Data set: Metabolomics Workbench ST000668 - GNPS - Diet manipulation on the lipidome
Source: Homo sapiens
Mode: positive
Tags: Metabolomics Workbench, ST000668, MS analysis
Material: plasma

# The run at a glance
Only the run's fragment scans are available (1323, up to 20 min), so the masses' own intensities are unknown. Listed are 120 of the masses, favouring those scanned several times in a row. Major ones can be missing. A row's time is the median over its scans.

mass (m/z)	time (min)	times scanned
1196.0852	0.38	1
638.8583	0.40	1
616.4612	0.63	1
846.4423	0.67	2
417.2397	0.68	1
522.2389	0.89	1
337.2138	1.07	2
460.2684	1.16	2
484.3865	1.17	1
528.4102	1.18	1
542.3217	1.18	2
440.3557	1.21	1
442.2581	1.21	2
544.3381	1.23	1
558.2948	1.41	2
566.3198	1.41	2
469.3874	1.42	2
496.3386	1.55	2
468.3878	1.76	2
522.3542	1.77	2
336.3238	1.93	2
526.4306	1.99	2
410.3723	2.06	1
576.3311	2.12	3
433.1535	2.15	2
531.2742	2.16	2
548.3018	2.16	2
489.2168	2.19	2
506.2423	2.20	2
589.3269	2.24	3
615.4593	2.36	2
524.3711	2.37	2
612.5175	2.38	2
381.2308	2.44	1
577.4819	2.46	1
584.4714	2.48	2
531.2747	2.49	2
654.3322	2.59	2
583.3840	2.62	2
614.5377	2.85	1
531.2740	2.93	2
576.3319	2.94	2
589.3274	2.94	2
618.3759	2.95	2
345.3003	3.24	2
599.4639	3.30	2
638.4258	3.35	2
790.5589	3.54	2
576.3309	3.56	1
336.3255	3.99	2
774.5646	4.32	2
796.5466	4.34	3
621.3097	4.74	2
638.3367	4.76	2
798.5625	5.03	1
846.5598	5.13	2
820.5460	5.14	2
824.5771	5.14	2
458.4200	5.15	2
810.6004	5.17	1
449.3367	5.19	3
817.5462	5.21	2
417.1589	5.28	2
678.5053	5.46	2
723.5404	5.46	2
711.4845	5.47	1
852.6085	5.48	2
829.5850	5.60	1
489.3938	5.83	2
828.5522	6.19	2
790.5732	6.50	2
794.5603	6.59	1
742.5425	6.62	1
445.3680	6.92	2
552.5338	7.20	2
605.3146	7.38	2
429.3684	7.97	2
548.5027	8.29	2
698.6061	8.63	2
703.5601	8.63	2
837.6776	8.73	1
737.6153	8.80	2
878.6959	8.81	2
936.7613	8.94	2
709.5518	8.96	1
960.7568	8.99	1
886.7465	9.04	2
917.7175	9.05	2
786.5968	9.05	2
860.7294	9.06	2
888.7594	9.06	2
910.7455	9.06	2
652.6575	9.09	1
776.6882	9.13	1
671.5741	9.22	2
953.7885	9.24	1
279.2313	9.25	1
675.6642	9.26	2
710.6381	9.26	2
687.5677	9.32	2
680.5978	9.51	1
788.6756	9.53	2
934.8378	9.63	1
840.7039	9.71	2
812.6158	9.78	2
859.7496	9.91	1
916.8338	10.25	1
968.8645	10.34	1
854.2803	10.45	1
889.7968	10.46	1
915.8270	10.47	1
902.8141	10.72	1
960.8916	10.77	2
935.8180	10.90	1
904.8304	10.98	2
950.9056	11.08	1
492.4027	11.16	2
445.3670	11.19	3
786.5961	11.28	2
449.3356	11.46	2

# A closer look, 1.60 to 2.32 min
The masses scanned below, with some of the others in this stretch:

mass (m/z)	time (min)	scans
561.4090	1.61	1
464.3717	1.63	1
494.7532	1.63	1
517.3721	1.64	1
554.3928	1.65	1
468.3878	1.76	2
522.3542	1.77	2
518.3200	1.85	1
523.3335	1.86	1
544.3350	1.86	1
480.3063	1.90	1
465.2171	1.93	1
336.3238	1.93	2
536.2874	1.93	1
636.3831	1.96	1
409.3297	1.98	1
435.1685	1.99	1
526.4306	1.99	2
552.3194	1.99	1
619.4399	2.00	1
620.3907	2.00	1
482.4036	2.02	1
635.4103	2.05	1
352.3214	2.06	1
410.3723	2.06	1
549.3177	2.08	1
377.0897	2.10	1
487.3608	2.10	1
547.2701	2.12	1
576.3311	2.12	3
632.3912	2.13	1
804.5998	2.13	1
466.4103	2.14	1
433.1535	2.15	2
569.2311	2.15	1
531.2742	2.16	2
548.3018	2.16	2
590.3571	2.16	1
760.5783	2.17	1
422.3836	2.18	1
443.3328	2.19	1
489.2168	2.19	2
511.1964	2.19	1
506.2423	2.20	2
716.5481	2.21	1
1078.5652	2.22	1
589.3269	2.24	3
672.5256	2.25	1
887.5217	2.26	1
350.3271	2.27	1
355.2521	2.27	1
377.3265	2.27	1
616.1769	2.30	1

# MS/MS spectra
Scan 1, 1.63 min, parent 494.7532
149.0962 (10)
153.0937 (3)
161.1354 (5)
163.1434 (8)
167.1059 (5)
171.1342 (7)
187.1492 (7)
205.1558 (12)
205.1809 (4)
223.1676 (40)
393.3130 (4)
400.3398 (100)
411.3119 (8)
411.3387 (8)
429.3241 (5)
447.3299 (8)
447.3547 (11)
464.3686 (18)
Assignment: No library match. Formula: undetermined. By mass alone: 163.1434 C7H19N2O2+, 149.0962 C10H13O+.

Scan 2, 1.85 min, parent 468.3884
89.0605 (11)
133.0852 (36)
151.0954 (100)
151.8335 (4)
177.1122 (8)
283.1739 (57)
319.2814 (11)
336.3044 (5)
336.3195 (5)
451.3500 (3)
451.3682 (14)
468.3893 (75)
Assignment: Ion C24H54NO7+, likely [M+NH4]+ of C24H50O7; structure open. Confidence 0.71.
Peak formulas, by exact mass:
  151.0954 = C6H15O4+
  283.1739 = C12H27O7+
  468.3893 = precursor
Structure candidates for C24H50O7 [M+NH4]+, most likely first:
  0.39 Hexaethylene glycol monododecyl ether, CCCCCCCCCCCCOCCOCCOCCOCCOCCOCCO
  0.04 CC(C)CC(C)CC(OCCOCCOCCOCCOCCOCCO)C(C)(C)C
  0.04 CCCCCCCC(CCCC)OCCOCCOCCOCCOCCOCCO
  0.04 CC(C)CC(C)CC(CC(C)C)OCCOCCOCCOCCOCCOCCO
  0.49 something else

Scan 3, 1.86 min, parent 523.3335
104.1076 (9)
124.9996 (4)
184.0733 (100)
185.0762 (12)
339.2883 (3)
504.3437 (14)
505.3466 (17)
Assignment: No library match. Candidate ion formulas, none certain: C26H48N2NaO7+ 0.10. By mass alone: 104.1076 C5H14NO+.

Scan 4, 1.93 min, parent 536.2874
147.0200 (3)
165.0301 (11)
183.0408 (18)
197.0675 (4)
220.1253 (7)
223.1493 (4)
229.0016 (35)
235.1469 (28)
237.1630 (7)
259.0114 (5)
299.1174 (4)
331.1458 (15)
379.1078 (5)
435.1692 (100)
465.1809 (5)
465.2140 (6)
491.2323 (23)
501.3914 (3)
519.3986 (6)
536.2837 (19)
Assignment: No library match. Candidate ion formulas, none certain: C25H48NO7P2+ 0.24.

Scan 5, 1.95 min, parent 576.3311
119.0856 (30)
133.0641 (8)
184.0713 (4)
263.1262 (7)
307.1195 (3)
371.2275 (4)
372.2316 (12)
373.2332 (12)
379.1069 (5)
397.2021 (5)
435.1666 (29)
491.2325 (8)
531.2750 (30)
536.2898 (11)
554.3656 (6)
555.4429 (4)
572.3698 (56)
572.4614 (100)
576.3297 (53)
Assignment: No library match. Formula: undetermined. Mass differences fit C2H7N to 531.2750. By mass alone: 119.0856 C9H11+.

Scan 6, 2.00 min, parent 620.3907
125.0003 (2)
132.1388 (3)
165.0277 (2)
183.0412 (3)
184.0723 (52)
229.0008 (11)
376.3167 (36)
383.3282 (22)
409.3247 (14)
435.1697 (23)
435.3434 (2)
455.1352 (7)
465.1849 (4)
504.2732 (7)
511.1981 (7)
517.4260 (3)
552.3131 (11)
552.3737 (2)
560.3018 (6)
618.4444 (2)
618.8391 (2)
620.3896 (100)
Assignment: Best ion formula, uncertain: C31H59NO9P+.

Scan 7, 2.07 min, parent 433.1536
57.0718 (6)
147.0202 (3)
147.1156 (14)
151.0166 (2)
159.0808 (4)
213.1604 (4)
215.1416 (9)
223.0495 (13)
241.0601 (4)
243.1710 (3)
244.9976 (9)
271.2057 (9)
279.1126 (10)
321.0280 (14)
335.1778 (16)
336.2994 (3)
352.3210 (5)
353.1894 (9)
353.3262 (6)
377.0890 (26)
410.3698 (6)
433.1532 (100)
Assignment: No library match. Formula: undetermined. Mass differences fit H3PO4 to 335.1778.

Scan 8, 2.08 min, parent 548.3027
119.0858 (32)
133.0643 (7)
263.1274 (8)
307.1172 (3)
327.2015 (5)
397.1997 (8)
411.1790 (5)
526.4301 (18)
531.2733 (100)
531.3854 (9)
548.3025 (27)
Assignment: Ion C33H42NO6+, likely [M+NH4]+ of C33H38O6; structure open. Confidence 0.88.
Peak formulas, by exact mass:
  119.0858 = C9H11+
  133.0643 = C9H9O+
  263.1274 = C15H19O4+
  397.1997 = C24H29O5+
  411.1790 = C24H27O6+
  531.2733 = C33H39O6+ loss of NH3
  548.3025 = precursor

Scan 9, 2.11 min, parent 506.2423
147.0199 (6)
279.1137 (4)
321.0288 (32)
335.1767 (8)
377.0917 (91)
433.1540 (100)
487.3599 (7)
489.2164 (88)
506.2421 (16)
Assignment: Ion C23H42NO7P2+, likely [M+NH4]+ of C23H38O7P2; structure open. Confidence 0.81.
Peak formulas, by exact mass:
  147.0199 = C5H8O3P+
  279.1137 = C15H20O3P+
  321.0288 = C11H15O7P2+
  335.1767 = C19H28O3P+
  377.0917 = C15H23O7P2+
  433.1540 = C19H31O7P2+ loss of C4H11N
  489.2164 = C23H39O7P2+ loss of NH3
  506.2421 = precursor
Structure candidates for C23H38O7P2 [M+NH4]+, most likely first:
  0.18 CC(C)(C)c1cc(C(C)(C)C)c(OP2OCC3(CO2)COP(=O)(O)OC3)c(C(C)(C)C)c1 (in silico)
  0.82 something else

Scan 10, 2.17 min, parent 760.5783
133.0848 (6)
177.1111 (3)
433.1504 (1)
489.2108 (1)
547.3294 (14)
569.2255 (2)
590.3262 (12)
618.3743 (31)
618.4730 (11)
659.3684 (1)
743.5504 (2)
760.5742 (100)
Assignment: Best ion formula, uncertain: C38H82NO13+.

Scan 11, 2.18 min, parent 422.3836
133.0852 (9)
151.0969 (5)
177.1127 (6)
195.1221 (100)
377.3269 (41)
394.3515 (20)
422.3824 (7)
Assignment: Tentatively 2-[2-[2-(2-pentadecoxyethoxy)ethoxy]ethoxy]ethanol, CCCCCCCCCCCCCCCOCCOCCOCCOCCO or a related isomer (C23H48O5, [M+NH4]+). Confidence 0.67.
Peak formulas, by exact mass:
  151.0969 = C6H15O4+
  195.1221 = C8H19O5+
  377.3269 = C21H45O5+ loss of C2H7N
  422.3824 = precursor

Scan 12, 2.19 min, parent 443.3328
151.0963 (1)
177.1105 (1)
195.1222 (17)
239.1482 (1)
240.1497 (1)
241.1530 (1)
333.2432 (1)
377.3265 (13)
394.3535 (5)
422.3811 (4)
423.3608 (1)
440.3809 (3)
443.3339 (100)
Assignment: Best ion formula, uncertain: C23H48NaO6+. This scan alone may not settle the call. Confidence 0.80.
Peak formulas, by exact mass:
  195.1222 = C8H19O5+
  239.1482 = C10H23O6+
  377.3265 = C21H45O5+ loss of C2H3NaO
  443.3339 = precursor

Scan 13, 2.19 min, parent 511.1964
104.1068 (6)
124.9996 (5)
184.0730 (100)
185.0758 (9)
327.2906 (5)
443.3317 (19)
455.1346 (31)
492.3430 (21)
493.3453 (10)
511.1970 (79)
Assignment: Comes out with scan 9, and the two masses fit one molecule, C23H38O7P2, as [M+NH4]+ there and [M+Na]+ here. Without that clue: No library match. Formula: undetermined. Mass differences fit C4H8 to 455.1346. By mass alone: 104.1068 C5H14NO+.

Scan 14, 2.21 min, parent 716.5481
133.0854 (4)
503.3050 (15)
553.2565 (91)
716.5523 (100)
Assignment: Ion C36H78NO12+, likely [M+NH4]+ of C36H74O12; structure open.

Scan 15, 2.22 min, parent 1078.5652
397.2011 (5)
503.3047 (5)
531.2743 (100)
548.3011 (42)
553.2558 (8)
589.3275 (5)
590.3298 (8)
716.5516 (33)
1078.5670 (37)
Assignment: Best ion formula, uncertain: C66H80NO12+. Another ion of the same compound would help confirm this. Some main peaks are unassigned, so the spectrum may be mixed.

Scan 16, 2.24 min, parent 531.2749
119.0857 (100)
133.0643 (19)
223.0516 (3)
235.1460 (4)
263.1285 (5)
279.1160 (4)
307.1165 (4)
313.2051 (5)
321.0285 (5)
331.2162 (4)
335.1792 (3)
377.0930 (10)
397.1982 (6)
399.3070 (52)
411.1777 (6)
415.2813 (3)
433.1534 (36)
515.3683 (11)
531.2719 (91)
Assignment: Elutes with scan 8, and the two masses fit one molecule, C33H38O6, as [M+NH4]+ there and [M+H]+ here. That would make the ion C33H39O6+.
Peak formulas, by exact mass:
  119.0857 = C9H11+
  133.0643 = C9H9O+
  263.1285 = C15H19O4+
  307.1165 = C16H19O6+
  397.1982 = C24H29O5+
  411.1777 = C24H27O6+
  531.2719 = precursor

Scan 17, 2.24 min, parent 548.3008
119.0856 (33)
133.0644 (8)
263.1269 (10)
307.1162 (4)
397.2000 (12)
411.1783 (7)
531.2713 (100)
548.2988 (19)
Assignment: Ion C33H42NO6+, likely [M+NH4]+ of C33H38O6; structure open. Confidence 0.90.
Peak formulas, by exact mass:
  119.0856 = C9H11+
  133.0644 = C9H9O+
  263.1269 = C15H19O4+
  307.1162 = C16H19O6+
  397.2000 = C24H29O5+
  411.1783 = C24H27O6+
  531.2713 = C33H39O6+ loss of NH3
  548.2988 = precursor

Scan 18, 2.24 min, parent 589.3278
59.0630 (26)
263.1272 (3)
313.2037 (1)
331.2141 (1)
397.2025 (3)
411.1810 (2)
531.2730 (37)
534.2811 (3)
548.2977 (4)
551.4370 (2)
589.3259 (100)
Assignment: Best ion formula, uncertain: C35H45N2O6+. Another ion of the same compound would help confirm this. Confidence 0.77.
Peak formulas, by exact mass:
  263.1272 = C15H19O4+
  411.1810 = C24H27O6+
  531.2730 = C33H39O6+ loss of C2H6N2
  534.2811 = C32H40NO6+ loss of C3H5N
  548.2977 = C33H42NO6+ loss of C2H3N
  589.3259 = precursor

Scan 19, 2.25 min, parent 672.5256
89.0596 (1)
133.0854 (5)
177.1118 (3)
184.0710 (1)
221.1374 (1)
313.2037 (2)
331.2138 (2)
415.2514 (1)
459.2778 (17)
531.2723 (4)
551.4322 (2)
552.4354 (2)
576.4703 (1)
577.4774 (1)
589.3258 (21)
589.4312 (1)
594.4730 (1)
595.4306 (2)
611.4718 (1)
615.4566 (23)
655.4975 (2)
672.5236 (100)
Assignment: Ion C34H74NO11+, likely [M+NH4]+ of C34H70O11; structure open.

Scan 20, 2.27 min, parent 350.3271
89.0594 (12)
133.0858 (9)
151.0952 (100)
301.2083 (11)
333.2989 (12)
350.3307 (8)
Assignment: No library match. Formula: undetermined. By mass alone: 133.0858 C6H13O3+, 89.0594 C4H9O2+.

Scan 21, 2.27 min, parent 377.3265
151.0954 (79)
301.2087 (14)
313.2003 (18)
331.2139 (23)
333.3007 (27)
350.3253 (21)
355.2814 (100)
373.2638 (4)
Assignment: Best ion formula, uncertain: C21H45O5+. This scan alone may not settle the call. Some main peaks are unassigned, so the spectrum may be mixed.

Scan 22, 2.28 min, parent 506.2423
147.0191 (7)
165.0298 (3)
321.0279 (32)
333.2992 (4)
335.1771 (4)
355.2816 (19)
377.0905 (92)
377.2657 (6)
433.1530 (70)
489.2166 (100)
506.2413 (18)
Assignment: Ion C23H42NO7P2+, likely [M+NH4]+ of C23H38O7P2; structure open. Confidence 0.81.
Peak formulas, by exact mass:
  321.0279 = C11H15O7P2+
  377.0905 = C15H23O7P2+
  433.1530 = C19H31O7P2+ loss of C4H11N
  489.2166 = C23H39O7P2+ loss of NH3
  506.2413 = precursor
Structure candidates for C23H38O7P2 [M+NH4]+, most likely first:
  0.18 CC(C)(C)c1cc(C(C)(C)C)c(OP2OCC3(CO2)COP(=O)(O)OC3)c(C(C)(C)C)c1 (in silico)
  0.82 something else

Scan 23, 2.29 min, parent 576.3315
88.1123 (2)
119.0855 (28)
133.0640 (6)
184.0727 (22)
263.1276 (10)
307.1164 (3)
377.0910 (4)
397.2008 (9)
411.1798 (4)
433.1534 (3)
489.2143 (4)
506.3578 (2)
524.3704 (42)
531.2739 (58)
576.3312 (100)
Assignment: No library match. Formula: undetermined. Mass differences fit C2H7N to 531.2739. By mass alone: 119.0855 C9H11+.

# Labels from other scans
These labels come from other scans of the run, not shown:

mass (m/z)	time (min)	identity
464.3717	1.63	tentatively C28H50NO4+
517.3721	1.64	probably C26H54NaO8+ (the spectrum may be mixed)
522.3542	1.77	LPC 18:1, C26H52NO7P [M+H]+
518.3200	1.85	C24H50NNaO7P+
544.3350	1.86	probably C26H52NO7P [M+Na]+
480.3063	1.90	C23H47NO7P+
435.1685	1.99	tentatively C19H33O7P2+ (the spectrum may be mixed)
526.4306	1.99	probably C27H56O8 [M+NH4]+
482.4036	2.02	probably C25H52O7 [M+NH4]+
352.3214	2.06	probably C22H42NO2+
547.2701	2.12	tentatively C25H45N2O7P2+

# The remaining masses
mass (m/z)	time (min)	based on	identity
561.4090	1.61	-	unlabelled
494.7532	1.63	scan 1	unlabelled
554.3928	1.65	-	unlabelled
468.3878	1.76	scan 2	probably C24H50O7 [M+NH4]+
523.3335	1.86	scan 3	unlabelled
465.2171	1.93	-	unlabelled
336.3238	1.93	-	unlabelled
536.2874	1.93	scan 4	unlabelled
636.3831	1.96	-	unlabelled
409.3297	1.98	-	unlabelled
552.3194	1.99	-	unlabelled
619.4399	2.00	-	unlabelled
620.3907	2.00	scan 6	tentatively C31H59NO9P+
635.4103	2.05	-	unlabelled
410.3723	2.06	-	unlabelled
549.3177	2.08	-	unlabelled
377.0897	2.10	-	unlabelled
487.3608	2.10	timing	probably [M+Na]+ of the molecule that gives 482.4036 (C25H52O7)
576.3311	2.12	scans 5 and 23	unlabelled
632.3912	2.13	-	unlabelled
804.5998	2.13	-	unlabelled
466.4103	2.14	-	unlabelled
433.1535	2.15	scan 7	unlabelled
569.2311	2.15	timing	probably [M+K]+ of the molecule that gives 548.3018 (C33H38O6)
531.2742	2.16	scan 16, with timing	probably [M+H]+ of the molecule that gives 548.3018 (C33H38O6)
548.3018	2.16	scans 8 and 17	probably C33H38O6 [M+NH4]+
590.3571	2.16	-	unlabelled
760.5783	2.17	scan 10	tentatively C38H82NO13+
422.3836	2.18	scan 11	tentatively 2-[2-[2-(2-pentadecoxyethoxy)ethoxy]ethoxy]ethanol or an isomer, C23H48O5 [M+NH4]+, usually a lab contaminant
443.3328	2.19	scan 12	tentatively C23H48NaO6+
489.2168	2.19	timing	probably [M+H]+ of the molecule that gives 506.2423 (C23H38O7P2)
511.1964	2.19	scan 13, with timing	probably [M+Na]+ of the molecule that gives 506.2423 (C23H38O7P2)
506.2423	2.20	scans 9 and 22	probably C23H38O7P2 [M+NH4]+
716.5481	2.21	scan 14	probably C36H74O12 [M+NH4]+
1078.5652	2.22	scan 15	tentatively C66H80NO12+ (the spectrum may be mixed)
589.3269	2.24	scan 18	tentatively C35H45N2O6+
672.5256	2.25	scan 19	probably C34H70O11 [M+NH4]+
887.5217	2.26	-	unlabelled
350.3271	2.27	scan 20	unlabelled
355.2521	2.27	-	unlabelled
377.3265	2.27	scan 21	tentatively C21H45O5+ (the spectrum may be mixed)
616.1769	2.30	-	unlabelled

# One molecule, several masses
- At 2.02 min, 2 masses probably come from one molecule, C25H52O7: 482.4036 [M+NH4]+ and 487.3608 [M+Na]+.
- At 2.16 min, 3 masses probably come from one molecule, C33H38O6: 548.3018 [M+NH4]+, 531.2742 [M+H]+ and 569.2311 [M+K]+.
- At 2.20 min, 3 masses probably come from one molecule, C23H38O7P2: 506.2423 [M+NH4]+, 489.2168 [M+H]+ and 511.1964 [M+Na]+.